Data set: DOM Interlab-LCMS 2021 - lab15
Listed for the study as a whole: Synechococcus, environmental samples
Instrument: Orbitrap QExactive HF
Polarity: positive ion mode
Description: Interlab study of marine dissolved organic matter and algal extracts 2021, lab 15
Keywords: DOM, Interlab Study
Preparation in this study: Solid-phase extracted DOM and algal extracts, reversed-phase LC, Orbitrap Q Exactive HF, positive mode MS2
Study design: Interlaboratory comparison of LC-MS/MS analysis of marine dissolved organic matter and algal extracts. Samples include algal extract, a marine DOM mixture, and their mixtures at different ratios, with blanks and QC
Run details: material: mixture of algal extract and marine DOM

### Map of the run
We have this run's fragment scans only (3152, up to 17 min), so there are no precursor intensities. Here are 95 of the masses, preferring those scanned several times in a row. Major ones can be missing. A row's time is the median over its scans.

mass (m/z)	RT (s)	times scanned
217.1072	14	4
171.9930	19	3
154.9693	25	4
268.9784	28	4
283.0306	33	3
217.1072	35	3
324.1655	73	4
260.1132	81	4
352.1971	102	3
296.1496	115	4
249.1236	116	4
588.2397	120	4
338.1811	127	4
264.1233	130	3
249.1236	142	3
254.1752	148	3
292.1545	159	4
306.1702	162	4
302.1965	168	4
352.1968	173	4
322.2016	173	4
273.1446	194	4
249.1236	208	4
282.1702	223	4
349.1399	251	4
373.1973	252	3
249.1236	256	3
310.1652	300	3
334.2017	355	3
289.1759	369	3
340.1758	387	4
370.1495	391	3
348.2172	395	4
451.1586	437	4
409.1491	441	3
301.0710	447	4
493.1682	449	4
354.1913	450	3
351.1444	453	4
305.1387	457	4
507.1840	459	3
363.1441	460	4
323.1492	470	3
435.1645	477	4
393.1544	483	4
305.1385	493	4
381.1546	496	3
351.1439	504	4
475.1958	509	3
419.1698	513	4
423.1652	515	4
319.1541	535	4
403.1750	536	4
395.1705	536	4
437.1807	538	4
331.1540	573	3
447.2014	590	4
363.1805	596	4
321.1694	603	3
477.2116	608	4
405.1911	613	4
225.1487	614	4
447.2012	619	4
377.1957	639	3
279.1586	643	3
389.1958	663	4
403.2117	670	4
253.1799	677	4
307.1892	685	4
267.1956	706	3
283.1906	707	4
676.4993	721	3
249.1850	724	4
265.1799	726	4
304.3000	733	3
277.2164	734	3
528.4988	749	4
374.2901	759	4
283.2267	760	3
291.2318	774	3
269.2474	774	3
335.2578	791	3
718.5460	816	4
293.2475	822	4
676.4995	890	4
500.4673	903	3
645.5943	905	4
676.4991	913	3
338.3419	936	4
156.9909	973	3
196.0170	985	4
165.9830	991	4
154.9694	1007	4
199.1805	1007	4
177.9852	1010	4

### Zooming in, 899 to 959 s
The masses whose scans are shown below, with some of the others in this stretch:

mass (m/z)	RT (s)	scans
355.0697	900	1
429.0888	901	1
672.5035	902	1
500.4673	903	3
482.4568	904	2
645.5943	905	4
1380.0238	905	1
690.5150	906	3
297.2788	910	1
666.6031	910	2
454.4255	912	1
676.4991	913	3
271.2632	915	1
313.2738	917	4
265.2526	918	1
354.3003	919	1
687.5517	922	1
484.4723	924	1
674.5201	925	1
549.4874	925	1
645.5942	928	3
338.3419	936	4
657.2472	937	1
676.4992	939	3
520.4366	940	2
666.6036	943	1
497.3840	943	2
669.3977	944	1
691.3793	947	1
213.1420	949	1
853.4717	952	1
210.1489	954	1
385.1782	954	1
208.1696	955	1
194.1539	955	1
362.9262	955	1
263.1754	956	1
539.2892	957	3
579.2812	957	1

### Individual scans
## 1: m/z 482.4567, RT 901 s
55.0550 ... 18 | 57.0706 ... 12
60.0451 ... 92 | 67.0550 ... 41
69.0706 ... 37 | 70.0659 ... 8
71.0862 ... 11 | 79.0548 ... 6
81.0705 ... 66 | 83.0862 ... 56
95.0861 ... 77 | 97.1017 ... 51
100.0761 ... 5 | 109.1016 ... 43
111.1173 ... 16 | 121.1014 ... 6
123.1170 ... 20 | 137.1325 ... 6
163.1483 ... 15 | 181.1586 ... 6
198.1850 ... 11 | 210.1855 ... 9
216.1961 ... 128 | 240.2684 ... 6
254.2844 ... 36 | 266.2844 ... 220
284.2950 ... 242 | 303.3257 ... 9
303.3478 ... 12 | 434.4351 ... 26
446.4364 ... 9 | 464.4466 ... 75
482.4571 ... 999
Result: Composition C30H60NO3+; not identified further. Confidence 1.00.
Assigned peaks: 55.0550 C4H7+ | 57.0706 C4H9+ | 60.0451 C2H6NO+ | 67.0550 C5H7+ | 69.0706 C5H9+ | 71.0862 C5H11+ | 81.0705 C6H9+ | 83.0862 C6H11+ | 95.0861 C7H11+ | 97.1017 C7H13+ | 109.1016 C8H13+ | 111.1173 C8H15+ | 123.1170 C9H15+ | 163.1483 C12H19+ | 198.1850 C12H24NO+ | 216.1961 C12H26NO2+ | 254.2844 C17H36N+ | 266.2844 C18H36N+ | 284.2950 C18H38NO+ (C12H22O2 lost) | 464.4466 C30H58NO2+ (H2O lost) | 482.4571 precursor

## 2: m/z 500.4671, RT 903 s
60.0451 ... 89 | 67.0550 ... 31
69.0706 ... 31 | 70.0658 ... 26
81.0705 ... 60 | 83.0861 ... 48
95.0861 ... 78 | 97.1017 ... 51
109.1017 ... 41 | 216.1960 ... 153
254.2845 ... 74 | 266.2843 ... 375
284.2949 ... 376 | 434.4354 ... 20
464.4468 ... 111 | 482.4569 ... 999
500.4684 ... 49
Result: Composition C30H62NO4+; not identified further. Confidence 1.00.
Assigned peaks: 60.0451 C2H6NO+ | 81.0705 C6H9+ | 83.0861 C6H11+ | 95.0861 C7H11+ | 97.1017 C7H13+ | 109.1017 C8H13+ | 216.1960 C12H26NO2+ | 254.2845 C17H36N+ | 266.2843 C18H36N+ | 284.2949 C18H38NO+ | 464.4468 C30H58NO2+ (2 H2O lost) | 482.4569 C30H60NO3+ (H2O lost) | 500.4684 precursor

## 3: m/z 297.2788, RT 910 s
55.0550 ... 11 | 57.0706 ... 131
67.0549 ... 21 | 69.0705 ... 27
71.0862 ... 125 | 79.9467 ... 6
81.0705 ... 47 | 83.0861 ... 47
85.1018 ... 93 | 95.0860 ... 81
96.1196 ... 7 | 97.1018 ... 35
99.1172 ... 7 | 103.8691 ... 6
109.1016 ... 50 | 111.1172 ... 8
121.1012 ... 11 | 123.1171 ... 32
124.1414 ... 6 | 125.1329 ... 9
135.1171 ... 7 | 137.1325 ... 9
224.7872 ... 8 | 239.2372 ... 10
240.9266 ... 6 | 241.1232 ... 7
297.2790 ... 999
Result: Composition C19H37O2+; not identified further. Confidence 1.00.
Assigned peaks: 55.0550 C4H7+ | 57.0706 C4H9+ | 67.0549 C5H7+ | 69.0705 C5H9+ | 71.0862 C5H11+ | 81.0705 C6H9+ | 83.0861 C6H11+ | 85.1018 C6H13+ | 95.0860 C7H11+ | 97.1018 C7H13+ | 99.1172 C7H15+ (C12H22O2 lost) | 109.1016 C8H13+ (C11H24O2 lost) | 111.1172 C8H15+ (C11H22O2 lost) | 121.1012 C9H13+ | 123.1171 C9H15+ (C10H22O2 lost) | 125.1329 C9H17+ (C10H20O2 lost) | 135.1171 C10H15+ | 137.1325 C10H17+ (C9H20O2 lost) | 239.2372 C16H31O+ (C3H6O lost) | 297.2790 precursor

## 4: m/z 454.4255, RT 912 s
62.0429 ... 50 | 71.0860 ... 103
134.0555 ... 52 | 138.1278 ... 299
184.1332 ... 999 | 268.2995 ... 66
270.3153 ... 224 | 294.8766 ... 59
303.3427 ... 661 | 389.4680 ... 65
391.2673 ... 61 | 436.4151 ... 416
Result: Composition C28H56NO3+; not identified further. Confidence 0.94.
Possible structures for C28H55NO3 [M+H]+ (probability): 10-(octadecylamino)-10-oxodecanoic acid, CCCCCCCCCCCCCCCCCCNC(=O)CCCCCCCCC(=O)O, p=0.14 | other, p=0.86
Assigned peaks: 71.0860 C5H11+ | 138.1278 C9H16N+ | 184.1332 C10H18NO2+ | 270.3153 C18H40N+ (C10H16O3 lost) | 436.4151 C28H54NO2+ (H2O lost)

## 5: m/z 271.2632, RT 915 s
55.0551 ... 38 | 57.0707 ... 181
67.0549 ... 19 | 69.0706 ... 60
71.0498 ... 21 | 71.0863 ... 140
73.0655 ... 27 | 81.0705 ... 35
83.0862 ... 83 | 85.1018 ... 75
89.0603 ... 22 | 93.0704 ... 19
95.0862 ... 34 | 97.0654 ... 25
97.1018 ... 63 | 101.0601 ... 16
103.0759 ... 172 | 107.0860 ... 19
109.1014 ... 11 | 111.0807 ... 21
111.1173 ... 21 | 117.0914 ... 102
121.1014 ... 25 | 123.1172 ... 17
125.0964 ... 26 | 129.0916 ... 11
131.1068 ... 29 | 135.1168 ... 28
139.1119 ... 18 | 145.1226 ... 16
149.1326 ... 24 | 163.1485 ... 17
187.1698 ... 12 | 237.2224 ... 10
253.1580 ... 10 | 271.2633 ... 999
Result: Likely formula C17H34O2 ([M+H]+, ion C17H35O2+). Confidence 0.99.
Possible structures for C17H34O2 [M+H]+ (probability): Methyl hexadecanoate, CCCCCCCCCCCCCCCC(=O)OC, p=0.38 | other, p=0.62
Assigned peaks: 55.0551 C4H7+ | 57.0707 C4H9+ | 67.0549 C5H7+ | 69.0706 C5H9+ | 71.0498 C4H7O+ | 71.0863 C5H11+ | 73.0655 C4H9O+ (C13H26O lost) | 81.0705 C6H9+ | 83.0862 C6H11+ (C11H24O2 lost) | 85.1018 C6H13+ (C11H22O2 lost) | 93.0704 C7H9+ | 95.0862 C7H11+ | 97.0654 C6H9O+ | 97.1018 C7H13+ (C10H22O2 lost) | 101.0601 C5H9O2+ (C12H26 lost) | 103.0759 C5H11O2+ (C12H24 lost) | 107.0860 C8H11+ | 109.1014 C8H13+ | 111.0807 C7H11O+ | 111.1173 C8H15+ (C9H20O2 lost) | 117.0914 C6H13O2+ (C11H22 lost) | 121.1014 C9H13+ | 123.1172 C9H15+ | 125.0964 C8H13O+ | 129.0916 C7H13O2+ (C10H22 lost) | 131.1068 C7H15O2+ (C10H20 lost) | 135.1168 C10H15+ | 139.1119 C9H15O+ | 145.1226 C8H17O2+ (C9H18 lost) | 149.1326 C11H17+ | 187.1698 C11H23O2+ (C6H12 lost) | 237.2224 C16H29O+ | 271.2633 precursor

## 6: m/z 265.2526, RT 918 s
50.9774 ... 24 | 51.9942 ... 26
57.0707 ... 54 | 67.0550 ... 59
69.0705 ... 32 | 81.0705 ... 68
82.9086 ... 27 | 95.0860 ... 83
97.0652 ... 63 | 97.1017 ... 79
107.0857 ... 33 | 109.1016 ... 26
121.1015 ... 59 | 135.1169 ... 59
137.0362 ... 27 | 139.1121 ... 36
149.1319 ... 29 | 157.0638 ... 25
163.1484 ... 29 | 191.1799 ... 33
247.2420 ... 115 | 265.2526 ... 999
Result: Composition C18H33O+; not identified further. Confidence 1.00.
Assigned peaks: 57.0707 C4H9+ | 67.0550 C5H7+ (C13H26O lost) | 69.0705 C5H9+ (C13H24O lost) | 81.0705 C6H9+ (C12H24O lost) | 95.0860 C7H11+ (C11H22O lost) | 97.0652 C6H9O+ (C12H24 lost) | 97.1017 C7H13+ (C11H20O lost) | 107.0857 C8H11+ (C10H22O lost) | 109.1016 C8H13+ (C10H20O lost) | 121.1015 C9H13+ (C9H20O lost) | 135.1169 C10H15+ (C8H18O lost) | 139.1121 C9H15O+ (C9H18 lost) | 149.1319 C11H17+ (C7H16O lost) | 163.1484 C12H19+ (C6H14O lost) | 191.1799 C14H23+ (C4H10O lost) | 247.2420 C18H31+ (H2O lost) | 265.2526 precursor

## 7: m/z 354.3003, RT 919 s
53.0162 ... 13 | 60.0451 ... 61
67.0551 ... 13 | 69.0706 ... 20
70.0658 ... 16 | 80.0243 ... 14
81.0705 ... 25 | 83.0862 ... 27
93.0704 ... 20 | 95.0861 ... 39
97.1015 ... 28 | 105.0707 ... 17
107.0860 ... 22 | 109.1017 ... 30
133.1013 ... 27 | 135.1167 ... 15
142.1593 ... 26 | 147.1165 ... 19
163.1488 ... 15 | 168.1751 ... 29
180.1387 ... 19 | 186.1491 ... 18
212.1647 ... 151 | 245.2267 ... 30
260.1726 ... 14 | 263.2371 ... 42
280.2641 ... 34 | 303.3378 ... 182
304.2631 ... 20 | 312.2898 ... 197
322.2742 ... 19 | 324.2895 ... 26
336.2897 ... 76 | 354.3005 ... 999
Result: Composition C21H40NO3+; not identified further. Confidence 0.99.
Assigned peaks: 60.0451 C2H6NO+ | 67.0551 C5H7+ | 69.0706 C5H9+ | 70.0658 C4H8N+ | 81.0705 C6H9+ | 83.0862 C6H11+ | 93.0704 C7H9+ | 95.0861 C7H11+ | 97.1015 C7H13+ | 105.0707 C8H9+ | 107.0860 C8H11+ | 109.1017 C8H13+ | 133.1013 C10H13+ | 135.1167 C10H15+ | 142.1593 C9H20N+ | 147.1165 C11H15+ | 163.1488 C12H19+ (C9H21NO3 lost) | 168.1751 C11H22N+ (C10H18O3 lost) | 180.1387 C11H18NO+ (C10H22O2 lost) | 186.1491 C10H20NO2+ (C11H20O lost) | 212.1647 C12H22NO2+ (C9H18O lost) | 245.2267 C18H29+ | 263.2371 C18H31O+ (C3H9NO2 lost) | 280.2641 C18H34NO+ (C3H6O2 lost) | 312.2898 C19H38NO2+ (C2H2O lost) | 322.2742 C20H36NO2+ (CH4O lost) | 336.2897 C21H38NO2+ (H2O lost) | 354.3005 precursor

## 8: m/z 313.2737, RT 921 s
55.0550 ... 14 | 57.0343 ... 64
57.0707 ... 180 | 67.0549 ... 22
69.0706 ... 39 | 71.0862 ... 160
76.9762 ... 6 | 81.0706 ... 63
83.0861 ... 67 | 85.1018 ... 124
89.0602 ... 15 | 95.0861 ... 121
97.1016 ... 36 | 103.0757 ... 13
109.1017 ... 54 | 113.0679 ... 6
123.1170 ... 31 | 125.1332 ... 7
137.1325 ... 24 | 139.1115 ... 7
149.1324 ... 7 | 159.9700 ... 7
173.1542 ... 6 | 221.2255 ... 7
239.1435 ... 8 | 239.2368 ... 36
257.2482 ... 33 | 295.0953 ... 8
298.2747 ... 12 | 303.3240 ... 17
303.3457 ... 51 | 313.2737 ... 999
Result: Probably MG 16:0, C19H38O4, as [M+H-H2O]+. Confidence 0.83.
Assigned peaks: 55.0550 C4H7+ | 57.0343 C3H5O+ | 57.0707 C4H9+ | 67.0549 C5H7+ | 69.0706 C5H9+ | 71.0862 C5H11+ | 81.0706 C6H9+ | 83.0861 C6H11+ | 85.1018 C6H13+ | 95.0861 C7H11+ | 97.1016 C7H13+ | 103.0757 C5H11O2+ | 109.1017 C8H13+ | 123.1170 C9H15+ (C10H22O3 lost) | 137.1325 C10H17+ (C9H20O3 lost) | 239.2368 C16H31O+ (C3H6O2 lost) | 257.2482 C16H33O2+ (C3H4O lost) | 313.2737 precursor

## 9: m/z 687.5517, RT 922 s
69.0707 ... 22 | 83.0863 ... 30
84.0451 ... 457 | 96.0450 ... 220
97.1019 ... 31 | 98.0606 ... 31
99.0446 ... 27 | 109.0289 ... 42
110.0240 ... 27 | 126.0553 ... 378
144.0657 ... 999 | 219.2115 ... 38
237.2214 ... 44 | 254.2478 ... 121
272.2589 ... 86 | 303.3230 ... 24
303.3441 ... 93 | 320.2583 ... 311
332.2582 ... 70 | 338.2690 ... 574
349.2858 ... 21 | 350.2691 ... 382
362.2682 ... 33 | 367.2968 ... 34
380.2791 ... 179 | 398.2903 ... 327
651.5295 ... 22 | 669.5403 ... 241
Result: Likely formula C38H74N2O8 ([M+H]+, ion C38H75N2O8+). Confidence 0.82.
Possible structures for C38H74N2O8 [M+H]+ (probability): CC(C)CCCCCCCCCCC(O)CC(=O)NC1C(O)OC(CO)C(O)C1NC(=O)CC(O)CCCCCCCCCCC(C)C (in silico), p=0.06 | CCCCCCCCCCCCCC(O)CC(=O)NC1C(O)OC(CO)C(O)C1NC(=O)CC(O)CCCCCCCCCCCCC (in silico), p=0.05 | other, p=0.89
Assigned peaks: 84.0451 C4H6NO+ | 96.0450 C5H6NO+ | 109.0289 C6H5O2+ | 126.0553 C6H8NO2+ | 144.0657 C6H10NO3+ | 237.2214 C16H29O+ | 254.2478 C16H32NO+ | 272.2589 C16H34NO2+ | 338.2690 C20H36NO3+ | 350.2691 C21H36NO3+ | 398.2903 C22H40NO5+

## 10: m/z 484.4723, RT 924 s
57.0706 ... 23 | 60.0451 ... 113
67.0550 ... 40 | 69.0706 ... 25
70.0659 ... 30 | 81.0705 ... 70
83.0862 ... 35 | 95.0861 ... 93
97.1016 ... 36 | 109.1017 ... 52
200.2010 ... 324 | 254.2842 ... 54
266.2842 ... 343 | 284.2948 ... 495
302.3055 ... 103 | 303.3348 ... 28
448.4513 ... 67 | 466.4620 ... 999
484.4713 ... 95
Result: Composition C30H62NO3+; not identified further. Confidence 1.00.
Assigned peaks: 60.0451 C2H6NO+ | 67.0550 C5H7+ | 81.0705 C6H9+ | 95.0861 C7H11+ | 109.1017 C8H13+ | 200.2010 C12H26NO+ | 254.2842 C17H36N+ | 266.2842 C18H36N+ | 284.2948 C18H38NO+ | 302.3055 C18H40NO2+ (C12H22O lost) | 448.4513 C30H58NO+ (2 H2O lost) | 466.4620 C30H60NO2+ (H2O lost) | 484.4713 precursor

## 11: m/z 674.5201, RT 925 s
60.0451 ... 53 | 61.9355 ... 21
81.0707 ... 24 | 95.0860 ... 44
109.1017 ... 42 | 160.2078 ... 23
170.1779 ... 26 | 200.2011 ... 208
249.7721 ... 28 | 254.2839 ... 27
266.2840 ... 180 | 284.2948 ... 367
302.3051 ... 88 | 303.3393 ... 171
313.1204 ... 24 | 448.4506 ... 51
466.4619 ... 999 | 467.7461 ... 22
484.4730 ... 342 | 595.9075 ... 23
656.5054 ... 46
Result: Likely formula C37H71NO9 ([M+H]+, ion C37H72NO9+). Confidence 0.95.
Assigned peaks: 60.0451 C2H6NO+ | 95.0860 C7H11+ | 109.1017 C8H13+ | 200.2011 C12H26NO+ | 266.2840 C18H36N+ | 284.2948 C18H38NO+ | 466.4619 C30H60NO2+ | 484.4730 C30H62NO3+ (C7H10O6 lost)

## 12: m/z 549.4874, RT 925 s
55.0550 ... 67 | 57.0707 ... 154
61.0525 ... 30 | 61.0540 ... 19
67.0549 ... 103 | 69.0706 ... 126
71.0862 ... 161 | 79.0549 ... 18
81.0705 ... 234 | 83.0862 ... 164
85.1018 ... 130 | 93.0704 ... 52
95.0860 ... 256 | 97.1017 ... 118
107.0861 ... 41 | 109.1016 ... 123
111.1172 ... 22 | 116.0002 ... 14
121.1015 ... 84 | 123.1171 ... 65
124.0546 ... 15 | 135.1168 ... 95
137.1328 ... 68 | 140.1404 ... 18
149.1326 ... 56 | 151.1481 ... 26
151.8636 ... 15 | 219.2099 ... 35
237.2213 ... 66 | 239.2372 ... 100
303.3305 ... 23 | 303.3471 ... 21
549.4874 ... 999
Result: Likely formula C35H66O5 ([M+H-H2O]+, ion C35H65O4+). Confidence 0.97. Class: Glycerolipids.
Assigned peaks: 55.0550 C4H7+ | 57.0707 C4H9+ | 67.0549 C5H7+ | 69.0706 C5H9+ | 71.0862 C5H11+ | 79.0549 C6H7+ | 81.0705 C6H9+ | 83.0862 C6H11+ | 85.1018 C6H13+ | 93.0704 C7H9+ | 95.0860 C7H11+ | 97.1017 C7H13+ | 107.0861 C8H11+ | 109.1016 C8H13+ | 111.1172 C8H15+ | 121.1015 C9H13+ | 123.1171 C9H15+ | 135.1168 C10H15+ | 137.1328 C10H17+ | 149.1326 C11H17+ | 151.1481 C11H19+ | 237.2213 C16H29O+ | 239.2372 C16H31O+ | 549.4874 precursor

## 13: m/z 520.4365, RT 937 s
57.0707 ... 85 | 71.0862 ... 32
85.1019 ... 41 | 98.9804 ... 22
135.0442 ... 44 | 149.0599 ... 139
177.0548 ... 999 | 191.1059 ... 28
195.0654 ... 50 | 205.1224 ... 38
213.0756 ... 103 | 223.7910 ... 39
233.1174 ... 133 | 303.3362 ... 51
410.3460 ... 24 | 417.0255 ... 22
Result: Likely formula C32H54O4 ([M+NH4]+, ion C32H58NO4+). Confidence 0.92.
Assigned peaks: 57.0707 C4H9+ | 85.1019 C6H13+ | 135.0442 C8H7O2+ | 149.0599 C9H9O2+ | 177.0548 C10H9O3+ | 195.0654 C10H11O4+ | 233.1174 C14H17O3+

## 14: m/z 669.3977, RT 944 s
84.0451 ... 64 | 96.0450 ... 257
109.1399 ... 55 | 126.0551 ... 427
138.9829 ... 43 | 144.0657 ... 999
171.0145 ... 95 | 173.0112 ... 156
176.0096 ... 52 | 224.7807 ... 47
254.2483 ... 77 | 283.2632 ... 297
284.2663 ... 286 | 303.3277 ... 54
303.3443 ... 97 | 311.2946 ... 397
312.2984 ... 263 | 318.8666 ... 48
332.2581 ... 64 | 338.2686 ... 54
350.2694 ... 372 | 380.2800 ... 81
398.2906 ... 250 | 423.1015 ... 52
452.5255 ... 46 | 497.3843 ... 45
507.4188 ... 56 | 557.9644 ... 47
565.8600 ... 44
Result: Low-mass fragments fit 144.0657 C6H10NO3+, 126.0551 C6H8NO2+, 96.0450 C5H6NO+, 84.0451 C4H6NO+. No confident formula. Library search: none.

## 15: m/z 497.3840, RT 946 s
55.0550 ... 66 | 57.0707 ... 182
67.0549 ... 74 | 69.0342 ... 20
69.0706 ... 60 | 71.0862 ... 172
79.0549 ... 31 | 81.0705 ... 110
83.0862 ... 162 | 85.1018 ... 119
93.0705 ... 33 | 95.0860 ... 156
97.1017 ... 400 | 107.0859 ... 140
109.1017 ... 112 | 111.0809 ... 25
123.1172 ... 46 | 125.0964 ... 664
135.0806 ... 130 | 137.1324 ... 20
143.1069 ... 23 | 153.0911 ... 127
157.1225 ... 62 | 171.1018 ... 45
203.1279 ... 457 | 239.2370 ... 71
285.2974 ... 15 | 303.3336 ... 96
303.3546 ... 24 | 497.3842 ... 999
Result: Best ion formula, uncertain: C29H53O6+.
Assigned peaks: 55.0550 C4H7+ | 57.0707 C4H9+ | 67.0549 C5H7+ | 69.0706 C5H9+ | 71.0862 C5H11+ | 79.0549 C6H7+ | 81.0705 C6H9+ | 83.0862 C6H11+ | 85.1018 C6H13+ | 93.0705 C7H9+ | 95.0860 C7H11+ | 97.1017 C7H13+ | 107.0859 C8H11+ | 109.1017 C8H13+ | 123.1172 C9H15+ | 125.0964 C8H13O+ | 135.0806 C9H11O+ | 153.0911 C9H13O2+ | 157.1225 C9H17O2+ | 171.1018 C9H15O3+ | 203.1279 C10H19O4+ | 239.2370 C16H31O+ | 497.3842 precursor

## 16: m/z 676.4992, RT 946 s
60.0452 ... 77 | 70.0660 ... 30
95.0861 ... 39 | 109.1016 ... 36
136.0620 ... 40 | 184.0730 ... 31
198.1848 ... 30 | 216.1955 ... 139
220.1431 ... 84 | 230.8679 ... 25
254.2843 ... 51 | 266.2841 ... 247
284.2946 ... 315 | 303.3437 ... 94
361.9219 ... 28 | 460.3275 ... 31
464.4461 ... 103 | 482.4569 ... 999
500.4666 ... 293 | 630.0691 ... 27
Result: Likely formula C36H69NO10 ([M+H]+, ion C36H70NO10+). Confidence 0.94.
Possible structures for C36H69NO10 [M+H]+ (probability): CCCCCCCCCCCCCCCC(O)C(COC1OC(C(=O)O)C(O)C(O)C1O)NC(=O)C(O)CCCCCCCCCC (in silico), p=0.19 | other, p=0.81
Assigned peaks: 60.0452 C2H6NO+ | 216.1955 C12H26NO2+ | 254.2843 C17H36N+ | 266.2841 C18H36N+ | 284.2946 C18H38NO+ | 464.4461 C30H58NO2+ | 482.4569 C30H60NO3+ (C6H10O7 lost)

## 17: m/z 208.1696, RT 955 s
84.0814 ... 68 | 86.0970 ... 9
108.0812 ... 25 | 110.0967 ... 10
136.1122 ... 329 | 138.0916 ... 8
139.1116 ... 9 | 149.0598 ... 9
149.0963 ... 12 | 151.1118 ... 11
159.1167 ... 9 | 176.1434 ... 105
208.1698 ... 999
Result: Composition C13H22NO+; not identified further. Confidence 0.94.
Assigned peaks: 84.0814 C5H10N+ (C8H12O lost) | 108.0812 C7H10N+ (C6H12O lost) | 136.1122 C9H14N+ (C4H8O lost) | 176.1434 C12H18N+ (CH4O lost) | 208.1698 precursor

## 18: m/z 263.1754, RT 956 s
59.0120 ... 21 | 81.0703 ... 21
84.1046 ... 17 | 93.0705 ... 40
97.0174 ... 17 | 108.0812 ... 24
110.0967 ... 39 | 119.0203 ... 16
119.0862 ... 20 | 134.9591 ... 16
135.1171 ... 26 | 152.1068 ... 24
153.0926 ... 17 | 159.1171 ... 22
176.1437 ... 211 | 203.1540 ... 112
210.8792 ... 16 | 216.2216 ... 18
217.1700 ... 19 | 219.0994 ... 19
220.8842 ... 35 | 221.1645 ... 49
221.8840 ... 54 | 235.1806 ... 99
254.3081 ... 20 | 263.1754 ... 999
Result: Composition C15H23N2O2+; not identified further. Confidence 0.94.
Assigned peaks: 59.0120 C2H3O2+ | 81.0703 C6H9+ (C9H14N2O2 lost) | 93.0705 C7H9+ (C8H14N2O2 lost) | 108.0812 C7H10N+ (C8H13NO2 lost) | 110.0967 C7H12N+ (C8H11NO2 lost) | 119.0862 C9H11+ (C6H12N2O2 lost) | 135.1171 C10H15+ (C5H8N2O2 lost) | 152.1068 C9H14NO+ (C6H9NO lost) | 159.1171 C12H15+ (C3H8N2O2 lost) | 176.1437 C12H18N+ (C3H5NO2 lost) | 203.1540 C13H19N2+ (C2H4O2 lost) | 217.1700 C14H21N2+ (CH2O2 lost) | 221.1645 C13H21N2O+ (C2H2O lost) | 235.1806 C14H23N2O+ (CO lost) | 263.1754 precursor

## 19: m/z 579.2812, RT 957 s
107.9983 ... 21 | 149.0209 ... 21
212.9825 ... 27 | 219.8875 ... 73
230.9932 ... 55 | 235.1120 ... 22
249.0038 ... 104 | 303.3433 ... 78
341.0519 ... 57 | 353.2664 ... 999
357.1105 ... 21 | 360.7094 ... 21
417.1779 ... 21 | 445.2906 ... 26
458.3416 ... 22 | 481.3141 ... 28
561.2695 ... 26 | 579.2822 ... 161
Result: Probably SQMG 16:0, C25H48O11S, as [M+Na]+. Confidence 0.86.
Assigned peaks: 341.0519 C9H18NaO10S+ | 353.2664 C19H38NaO4+ | 579.2822 precursor

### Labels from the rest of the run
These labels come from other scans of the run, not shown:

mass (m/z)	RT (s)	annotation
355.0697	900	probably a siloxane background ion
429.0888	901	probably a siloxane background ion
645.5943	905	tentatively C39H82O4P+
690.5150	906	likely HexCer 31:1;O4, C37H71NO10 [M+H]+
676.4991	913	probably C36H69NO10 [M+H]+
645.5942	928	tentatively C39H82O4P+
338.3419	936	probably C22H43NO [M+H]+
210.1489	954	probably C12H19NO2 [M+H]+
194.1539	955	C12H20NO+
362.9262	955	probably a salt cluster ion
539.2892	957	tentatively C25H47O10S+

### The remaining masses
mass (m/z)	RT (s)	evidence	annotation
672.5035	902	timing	probably [M+H-H2O]+ of the molecule that gives 690.5150 (likely HexCer 31:1;O4)
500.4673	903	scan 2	C30H62NO4+
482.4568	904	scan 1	C30H60NO3+
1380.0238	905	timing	probably [2M+H]+ of the molecule that gives 690.5150 (likely HexCer 31:1;O4)
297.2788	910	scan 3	C19H37O2+
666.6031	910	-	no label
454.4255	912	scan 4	C28H56NO3+
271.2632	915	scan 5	probably C17H34O2 [M+H]+
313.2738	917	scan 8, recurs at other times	likely MG 16:0, C19H38O4 [M+H-H2O]+ (perhaps background, or a peak's tail)
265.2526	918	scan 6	C18H33O+
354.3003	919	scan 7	C21H40NO3+
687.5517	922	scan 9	probably C38H74N2O8 [M+H]+
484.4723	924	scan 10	C30H62NO3+
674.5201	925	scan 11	probably C37H71NO9 [M+H]+
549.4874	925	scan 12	probably C35H66O5 [M+H-H2O]+
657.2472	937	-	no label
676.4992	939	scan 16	probably C36H69NO10 [M+H]+
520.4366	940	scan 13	probably C32H54O4 [M+NH4]+
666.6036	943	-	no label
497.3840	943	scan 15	tentatively C29H53O6+
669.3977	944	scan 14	no label
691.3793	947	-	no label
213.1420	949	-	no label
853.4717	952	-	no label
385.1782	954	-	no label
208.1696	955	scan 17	C13H22NO+
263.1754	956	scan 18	C15H23N2O2+
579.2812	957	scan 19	likely SQMG 16:0, C25H48O11S [M+Na]+

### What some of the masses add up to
- At 906 s, 3 masses probably come from one molecule, likely HexCer 31:1;O4 (C37H71NO10): 690.5150 [M+H]+, 672.5035 [M+H-H2O]+ and 1380.0238 [2M+H]+.